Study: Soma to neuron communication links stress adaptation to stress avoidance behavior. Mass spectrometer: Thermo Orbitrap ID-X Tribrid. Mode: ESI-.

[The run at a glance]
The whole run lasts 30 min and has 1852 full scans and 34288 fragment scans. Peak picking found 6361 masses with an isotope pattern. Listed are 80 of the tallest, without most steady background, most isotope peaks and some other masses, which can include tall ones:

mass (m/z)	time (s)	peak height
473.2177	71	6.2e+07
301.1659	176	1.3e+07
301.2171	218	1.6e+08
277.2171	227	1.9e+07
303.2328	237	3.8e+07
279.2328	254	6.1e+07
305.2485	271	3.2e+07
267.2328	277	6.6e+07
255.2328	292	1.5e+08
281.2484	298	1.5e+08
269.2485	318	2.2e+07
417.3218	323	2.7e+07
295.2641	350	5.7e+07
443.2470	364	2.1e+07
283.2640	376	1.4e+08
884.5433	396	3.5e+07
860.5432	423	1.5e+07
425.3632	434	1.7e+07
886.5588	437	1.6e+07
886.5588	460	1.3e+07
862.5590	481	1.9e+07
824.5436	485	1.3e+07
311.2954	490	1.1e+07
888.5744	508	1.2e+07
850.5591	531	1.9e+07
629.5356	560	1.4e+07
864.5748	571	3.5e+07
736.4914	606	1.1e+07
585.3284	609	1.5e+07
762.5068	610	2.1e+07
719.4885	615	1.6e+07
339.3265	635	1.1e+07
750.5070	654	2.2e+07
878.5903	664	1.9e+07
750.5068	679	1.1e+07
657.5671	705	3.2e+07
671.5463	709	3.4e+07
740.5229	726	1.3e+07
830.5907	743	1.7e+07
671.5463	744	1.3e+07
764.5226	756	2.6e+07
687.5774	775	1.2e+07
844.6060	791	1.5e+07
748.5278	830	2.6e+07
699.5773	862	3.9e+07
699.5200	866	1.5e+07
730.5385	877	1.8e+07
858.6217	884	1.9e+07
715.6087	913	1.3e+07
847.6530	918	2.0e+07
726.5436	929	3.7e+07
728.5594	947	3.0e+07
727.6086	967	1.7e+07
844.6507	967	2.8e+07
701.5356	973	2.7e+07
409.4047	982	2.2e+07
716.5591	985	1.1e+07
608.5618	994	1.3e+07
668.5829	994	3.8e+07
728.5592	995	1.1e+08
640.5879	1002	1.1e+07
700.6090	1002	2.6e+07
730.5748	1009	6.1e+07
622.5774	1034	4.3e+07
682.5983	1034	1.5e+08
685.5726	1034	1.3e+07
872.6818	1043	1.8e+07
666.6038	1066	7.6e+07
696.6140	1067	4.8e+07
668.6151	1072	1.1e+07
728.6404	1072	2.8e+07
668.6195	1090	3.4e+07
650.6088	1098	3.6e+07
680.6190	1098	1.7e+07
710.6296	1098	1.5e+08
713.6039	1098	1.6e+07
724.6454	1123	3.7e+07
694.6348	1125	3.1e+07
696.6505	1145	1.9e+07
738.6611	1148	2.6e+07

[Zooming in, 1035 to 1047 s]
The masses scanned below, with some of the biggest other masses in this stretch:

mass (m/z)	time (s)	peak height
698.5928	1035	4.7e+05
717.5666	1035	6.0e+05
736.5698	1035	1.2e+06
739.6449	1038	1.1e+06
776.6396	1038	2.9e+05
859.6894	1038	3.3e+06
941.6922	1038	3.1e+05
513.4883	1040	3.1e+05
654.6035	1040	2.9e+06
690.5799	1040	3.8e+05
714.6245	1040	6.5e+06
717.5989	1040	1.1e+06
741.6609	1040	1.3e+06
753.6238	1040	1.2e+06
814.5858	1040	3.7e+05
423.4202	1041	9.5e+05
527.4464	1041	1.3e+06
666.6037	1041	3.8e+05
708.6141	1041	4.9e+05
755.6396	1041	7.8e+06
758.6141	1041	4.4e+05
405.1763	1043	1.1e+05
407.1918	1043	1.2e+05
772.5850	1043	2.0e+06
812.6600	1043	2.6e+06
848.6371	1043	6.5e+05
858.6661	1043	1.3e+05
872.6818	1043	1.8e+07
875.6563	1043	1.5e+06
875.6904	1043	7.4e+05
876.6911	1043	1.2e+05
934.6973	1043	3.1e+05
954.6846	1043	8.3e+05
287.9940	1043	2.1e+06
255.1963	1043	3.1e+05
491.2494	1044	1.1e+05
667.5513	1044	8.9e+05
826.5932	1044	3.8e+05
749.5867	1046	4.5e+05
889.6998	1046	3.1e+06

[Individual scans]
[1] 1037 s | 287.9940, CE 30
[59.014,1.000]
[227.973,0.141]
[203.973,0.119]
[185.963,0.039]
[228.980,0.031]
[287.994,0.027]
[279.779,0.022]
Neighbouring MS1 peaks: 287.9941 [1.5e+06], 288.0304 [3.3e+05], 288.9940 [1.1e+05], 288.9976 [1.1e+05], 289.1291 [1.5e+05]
Losses from the precursor: C2H4O2 to 227.973. Formula candidates: C6H11NO8PS- 0.28.

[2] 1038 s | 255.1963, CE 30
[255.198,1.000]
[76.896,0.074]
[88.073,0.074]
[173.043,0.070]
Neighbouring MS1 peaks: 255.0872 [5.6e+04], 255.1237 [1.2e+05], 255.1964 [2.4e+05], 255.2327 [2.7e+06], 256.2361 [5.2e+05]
Ion formula C15H27O3-; adduct and structure open. This scan alone may not settle the call. The spectrum may be mixed.

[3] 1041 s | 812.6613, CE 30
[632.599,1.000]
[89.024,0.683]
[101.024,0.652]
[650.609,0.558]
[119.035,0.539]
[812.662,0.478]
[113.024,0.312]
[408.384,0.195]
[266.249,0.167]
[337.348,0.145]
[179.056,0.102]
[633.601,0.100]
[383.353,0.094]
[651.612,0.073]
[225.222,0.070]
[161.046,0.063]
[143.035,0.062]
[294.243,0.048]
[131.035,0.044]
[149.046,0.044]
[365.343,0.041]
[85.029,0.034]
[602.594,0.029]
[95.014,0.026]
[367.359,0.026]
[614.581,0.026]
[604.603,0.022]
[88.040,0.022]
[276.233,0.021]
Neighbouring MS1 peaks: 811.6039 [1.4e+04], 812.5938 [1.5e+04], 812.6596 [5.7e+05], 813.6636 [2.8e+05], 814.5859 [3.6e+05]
[M-H]- of HexCer 41:1;O3, C47H91NO9.
Peaks: m/z 89.024 C3H5O3-; m/z 101.024 C4H5O3-; m/z 113.024 C5H5O3-; m/z 119.035 C4H7O4-; m/z 131.035 C5H7O4-; m/z 143.035 C6H7O4-; m/z 149.046 C5H9O5-; m/z 161.046 C6H9O5-; m/z 179.056 C6H11O6-; m/z 225.222 C15H29O-; m/z 266.249 C17H32NO-; m/z 294.243 C18H32NO2-; m/z 337.348 C23H45O-; m/z 365.343 C24H45O2-; m/z 383.353 C24H47O3-; m/z 408.384 C26H50NO2-; m/z 632.599 C41H78NO3-; m/z 650.609 C41H80NO4-; m/z 812.662 precursor

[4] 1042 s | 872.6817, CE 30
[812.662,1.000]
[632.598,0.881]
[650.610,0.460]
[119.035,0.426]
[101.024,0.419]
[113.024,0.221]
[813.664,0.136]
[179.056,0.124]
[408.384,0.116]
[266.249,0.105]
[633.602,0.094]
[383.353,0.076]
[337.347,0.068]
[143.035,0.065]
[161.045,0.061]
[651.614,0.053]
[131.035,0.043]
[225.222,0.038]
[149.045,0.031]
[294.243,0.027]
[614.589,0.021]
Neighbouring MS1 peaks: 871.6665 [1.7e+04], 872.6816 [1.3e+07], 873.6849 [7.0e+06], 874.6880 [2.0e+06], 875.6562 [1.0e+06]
Likely formula C47H91NO9 ([M+CH3COO]-, ion C49H94NO11-). Class: Sphingolipids.
Peaks: m/z 101.024 C4H5O3-; m/z 113.024 C5H5O3-; m/z 119.035 C4H7O4-; m/z 131.035 C5H7O4-; m/z 143.035 C6H7O4-; m/z 161.045 C6H9O5-; m/z 179.056 C6H11O6-; m/z 266.249 C17H32NO-; m/z 337.347 C23H45O-; m/z 383.353 C24H47O3-; m/z 408.384 C26H50NO2-; m/z 632.598 C41H78NO3-; m/z 650.610 C41H80NO4-; m/z 812.662 C47H90NO9-

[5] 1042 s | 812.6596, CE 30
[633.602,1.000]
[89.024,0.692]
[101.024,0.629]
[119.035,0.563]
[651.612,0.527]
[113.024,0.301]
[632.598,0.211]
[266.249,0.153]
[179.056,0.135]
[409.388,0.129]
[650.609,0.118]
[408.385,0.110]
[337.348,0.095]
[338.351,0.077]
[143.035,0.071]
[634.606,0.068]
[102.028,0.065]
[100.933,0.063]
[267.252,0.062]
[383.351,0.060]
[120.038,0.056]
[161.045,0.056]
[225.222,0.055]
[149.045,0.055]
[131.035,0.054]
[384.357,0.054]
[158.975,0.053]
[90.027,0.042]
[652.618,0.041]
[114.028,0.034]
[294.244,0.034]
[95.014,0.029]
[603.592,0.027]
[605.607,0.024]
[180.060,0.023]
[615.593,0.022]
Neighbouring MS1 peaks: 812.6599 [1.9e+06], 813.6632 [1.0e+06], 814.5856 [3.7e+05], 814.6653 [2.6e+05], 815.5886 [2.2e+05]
Elutes with scan 4, and together they fit one molecule, C47H91NO9, as [M+CH3COO]- there and [M-H]- here. So this ion is probably C47H90NO9-.
Peaks: m/z 89.024 C3H5O3-; m/z 101.024 C4H5O3-; m/z 113.024 C5H5O3-; m/z 119.035 C4H7O4-; m/z 131.035 C5H7O4-; m/z 143.035 C6H7O4-; m/z 149.045 C5H9O5-; m/z 161.045 C6H9O5-; m/z 179.056 C6H11O6-; m/z 225.222 C15H29O-; m/z 266.249 C17H32NO-; m/z 337.348 C23H45O-; m/z 408.385 C26H50NO2-; m/z 632.598 C41H78NO3-; m/z 650.609 C41H80NO4-

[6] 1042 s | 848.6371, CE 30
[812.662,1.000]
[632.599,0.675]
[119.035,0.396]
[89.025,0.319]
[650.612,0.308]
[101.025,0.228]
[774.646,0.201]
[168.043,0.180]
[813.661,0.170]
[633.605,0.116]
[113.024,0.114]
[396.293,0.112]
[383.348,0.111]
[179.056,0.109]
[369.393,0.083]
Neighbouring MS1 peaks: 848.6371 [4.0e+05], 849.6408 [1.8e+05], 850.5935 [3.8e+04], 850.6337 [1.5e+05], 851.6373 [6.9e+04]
Elutes with scan 3, and the two masses fit one molecule, C47H91NO9, as [M-H]- there and [M+Cl]- here. Likely the lipid HexCer 41:1;O3 (C47H91NO9, [M+Cl]-).
Peaks: m/z 89.025 C3H5O3-; m/z 101.025 C4H5O3-; m/z 113.024 C5H5O3-; m/z 119.035 C4H7O4-; m/z 168.043 C5H11ClNO3-; m/z 179.056 C6H11O6-; m/z 632.599 C41H78NO3-; m/z 774.646 C44H88NO9-; m/z 812.662 C47H90NO9-

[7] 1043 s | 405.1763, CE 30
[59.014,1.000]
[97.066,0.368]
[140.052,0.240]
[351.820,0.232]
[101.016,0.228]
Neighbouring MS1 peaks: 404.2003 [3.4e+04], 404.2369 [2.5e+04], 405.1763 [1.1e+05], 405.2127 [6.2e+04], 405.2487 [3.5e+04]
Tentative composition C18H29O10-. This scan alone may not settle the call.
Peaks: m/z 59.014 C2H3O2-; m/z 97.066 C6H9O-

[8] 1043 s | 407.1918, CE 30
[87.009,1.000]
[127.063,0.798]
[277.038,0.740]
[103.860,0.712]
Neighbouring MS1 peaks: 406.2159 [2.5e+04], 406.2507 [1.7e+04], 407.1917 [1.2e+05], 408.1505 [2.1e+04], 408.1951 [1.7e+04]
Tentative composition C18H31O10-.

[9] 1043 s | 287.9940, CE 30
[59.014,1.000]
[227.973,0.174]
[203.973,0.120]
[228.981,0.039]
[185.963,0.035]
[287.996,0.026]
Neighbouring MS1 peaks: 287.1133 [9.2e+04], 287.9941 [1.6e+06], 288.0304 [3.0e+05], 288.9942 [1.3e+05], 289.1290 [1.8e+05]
Losses from the precursor: C2H4O2 to 227.973. Formula candidates: C8H8N3O5P2- 0.63. If right, neutral C8H9N3O5P2, [M-H]-. Assuming C8H8N3O5P2-: assigned ions: 227.973 C6H4N3O3P2-, 203.973 C4H4N3O3P2-, 59.014 C2H3O2-.

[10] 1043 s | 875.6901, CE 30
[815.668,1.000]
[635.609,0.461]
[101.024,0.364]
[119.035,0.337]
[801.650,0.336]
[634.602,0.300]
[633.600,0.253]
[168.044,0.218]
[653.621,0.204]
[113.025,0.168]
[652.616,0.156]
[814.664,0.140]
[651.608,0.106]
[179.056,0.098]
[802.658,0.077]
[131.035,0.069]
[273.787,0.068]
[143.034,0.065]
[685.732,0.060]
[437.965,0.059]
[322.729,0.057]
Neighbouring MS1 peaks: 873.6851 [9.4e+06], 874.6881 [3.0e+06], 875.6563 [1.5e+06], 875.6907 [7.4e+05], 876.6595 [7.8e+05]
Unknown. The spectrum may be mixed.

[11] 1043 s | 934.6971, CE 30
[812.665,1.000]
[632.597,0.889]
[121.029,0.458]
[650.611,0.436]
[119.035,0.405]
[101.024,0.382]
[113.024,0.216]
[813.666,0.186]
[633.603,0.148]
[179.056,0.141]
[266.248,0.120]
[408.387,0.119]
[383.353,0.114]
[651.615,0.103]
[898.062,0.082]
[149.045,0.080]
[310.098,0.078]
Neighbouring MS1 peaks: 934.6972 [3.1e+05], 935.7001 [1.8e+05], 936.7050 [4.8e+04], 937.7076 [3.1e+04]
Tentative composition C54H96NO11-.
Peaks: m/z 101.024 C4H5O3-; m/z 113.024 C5H5O3-; m/z 119.035 C4H7O4-; m/z 121.029 C7H5O2-; m/z 149.045 C5H9O5-; m/z 179.056 C6H11O6-; m/z 266.248 C17H32NO-; m/z 383.353 C24H47O3-; m/z 632.597 C41H78NO3-; m/z 650.611 C41H80NO4-

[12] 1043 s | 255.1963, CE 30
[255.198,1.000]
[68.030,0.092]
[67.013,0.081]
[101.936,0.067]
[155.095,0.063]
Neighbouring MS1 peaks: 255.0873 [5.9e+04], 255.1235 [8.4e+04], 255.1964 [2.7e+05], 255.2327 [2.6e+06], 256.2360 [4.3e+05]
Tentative composition C15H27O3-. This scan alone may not settle the call. The spectrum may be mixed.

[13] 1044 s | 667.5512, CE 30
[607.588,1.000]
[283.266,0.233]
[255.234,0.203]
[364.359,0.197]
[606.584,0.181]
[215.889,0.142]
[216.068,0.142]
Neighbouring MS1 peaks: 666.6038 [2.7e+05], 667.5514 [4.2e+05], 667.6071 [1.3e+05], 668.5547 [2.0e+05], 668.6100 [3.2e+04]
Tentative composition C40H75O7-. This scan alone may not settle the call. Much of the strong signal is not assigned to this ion.

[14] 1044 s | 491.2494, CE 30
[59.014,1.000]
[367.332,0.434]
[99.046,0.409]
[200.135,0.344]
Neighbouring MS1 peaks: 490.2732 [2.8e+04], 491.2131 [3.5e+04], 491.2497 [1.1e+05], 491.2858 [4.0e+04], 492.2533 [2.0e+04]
Tentative composition C23H39O11-. This ion alone may not settle the call.
Peaks: m/z 59.014 C2H3O2-; m/z 99.046 C5H7O2-

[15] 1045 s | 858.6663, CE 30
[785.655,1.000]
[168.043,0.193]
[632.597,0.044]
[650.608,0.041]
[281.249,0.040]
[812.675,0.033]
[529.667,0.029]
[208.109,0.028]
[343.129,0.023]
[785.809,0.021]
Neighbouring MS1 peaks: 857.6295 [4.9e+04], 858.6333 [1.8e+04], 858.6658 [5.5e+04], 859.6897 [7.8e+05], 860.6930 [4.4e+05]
Appears at about the same time as scan 3, and together they fit one molecule, C47H91NO9, as [M-H]- there and [M+HCOO]- here. So this ion is probably C48H92NO11-.

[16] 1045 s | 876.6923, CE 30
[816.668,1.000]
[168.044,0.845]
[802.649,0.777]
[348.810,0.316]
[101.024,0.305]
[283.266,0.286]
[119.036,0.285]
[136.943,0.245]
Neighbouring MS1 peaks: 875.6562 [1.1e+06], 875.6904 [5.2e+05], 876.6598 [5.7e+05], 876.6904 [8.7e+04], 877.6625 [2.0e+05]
No annotation. The spectrum may be mixed.

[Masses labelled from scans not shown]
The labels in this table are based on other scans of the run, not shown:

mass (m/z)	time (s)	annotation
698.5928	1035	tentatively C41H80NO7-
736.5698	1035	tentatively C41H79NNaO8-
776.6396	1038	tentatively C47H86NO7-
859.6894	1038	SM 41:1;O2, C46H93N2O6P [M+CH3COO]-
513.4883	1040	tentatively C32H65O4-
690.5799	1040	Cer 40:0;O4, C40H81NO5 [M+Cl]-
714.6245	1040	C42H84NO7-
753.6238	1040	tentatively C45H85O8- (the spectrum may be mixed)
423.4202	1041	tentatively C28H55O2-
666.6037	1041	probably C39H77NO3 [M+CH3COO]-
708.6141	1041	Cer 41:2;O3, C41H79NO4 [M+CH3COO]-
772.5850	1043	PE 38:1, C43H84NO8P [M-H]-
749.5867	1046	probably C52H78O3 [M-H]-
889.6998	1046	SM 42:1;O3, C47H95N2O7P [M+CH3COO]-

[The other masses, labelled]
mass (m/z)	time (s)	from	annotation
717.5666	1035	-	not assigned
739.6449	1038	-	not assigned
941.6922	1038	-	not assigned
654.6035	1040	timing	probably [M-H]- of the molecule that gives 690.5799 (Cer 40:0;O4)
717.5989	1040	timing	probably [M+NO3]- of the molecule that gives 690.5799 (Cer 40:0;O4)
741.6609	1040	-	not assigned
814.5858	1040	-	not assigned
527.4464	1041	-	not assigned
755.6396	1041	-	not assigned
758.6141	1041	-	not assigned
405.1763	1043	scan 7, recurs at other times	tentatively C18H29O10- (perhaps background, or a peak's tail)
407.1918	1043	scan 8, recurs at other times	tentatively C18H31O10- (perhaps background, or a peak's tail)
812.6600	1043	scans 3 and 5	HexCer 41:1;O3, C47H91NO9 [M-H]-
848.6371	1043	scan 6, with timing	probably [M+Cl]- of the molecule that gives 812.6600 (HexCer 41:1;O3)
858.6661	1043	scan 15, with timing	probably [M+HCOO]- of the molecule that gives 812.6600 (HexCer 41:1;O3)
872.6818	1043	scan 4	probably C47H91NO9 [M+CH3COO]-
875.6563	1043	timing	probably [M+NO3]- of the molecule that gives 812.6600 (HexCer 41:1;O3)
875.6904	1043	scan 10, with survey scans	probably an isotope peak of 872.6818
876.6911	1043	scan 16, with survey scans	probably an isotope peak of 872.6818
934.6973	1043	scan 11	tentatively C54H96NO11-
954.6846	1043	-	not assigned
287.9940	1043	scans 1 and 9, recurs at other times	not assigned (perhaps background, or a peak's tail)
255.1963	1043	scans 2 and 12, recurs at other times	probably C15H27O3- (the spectrum may be mixed) (perhaps background, or a peak's tail)
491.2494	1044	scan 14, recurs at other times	tentatively C23H39O11- (perhaps background, or a peak's tail)
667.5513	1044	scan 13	tentatively C40H75O7- (the spectrum may be mixed)
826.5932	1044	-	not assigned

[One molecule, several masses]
- At 1040 s, 3 masses probably come from one molecule, Cer 40:0;O4 (C40H81NO5): 690.5799 [M+Cl]-, 654.6035 [M-H]- and 717.5989 [M+NO3]-.
- At 1043 s, 4 masses probably come from one molecule, HexCer 41:1;O3 (C47H91NO9): 812.6600 [M-H]-, 858.6661 [M+HCOO]-, 848.6371 [M+Cl]- and 875.6563 [M+NO3]-.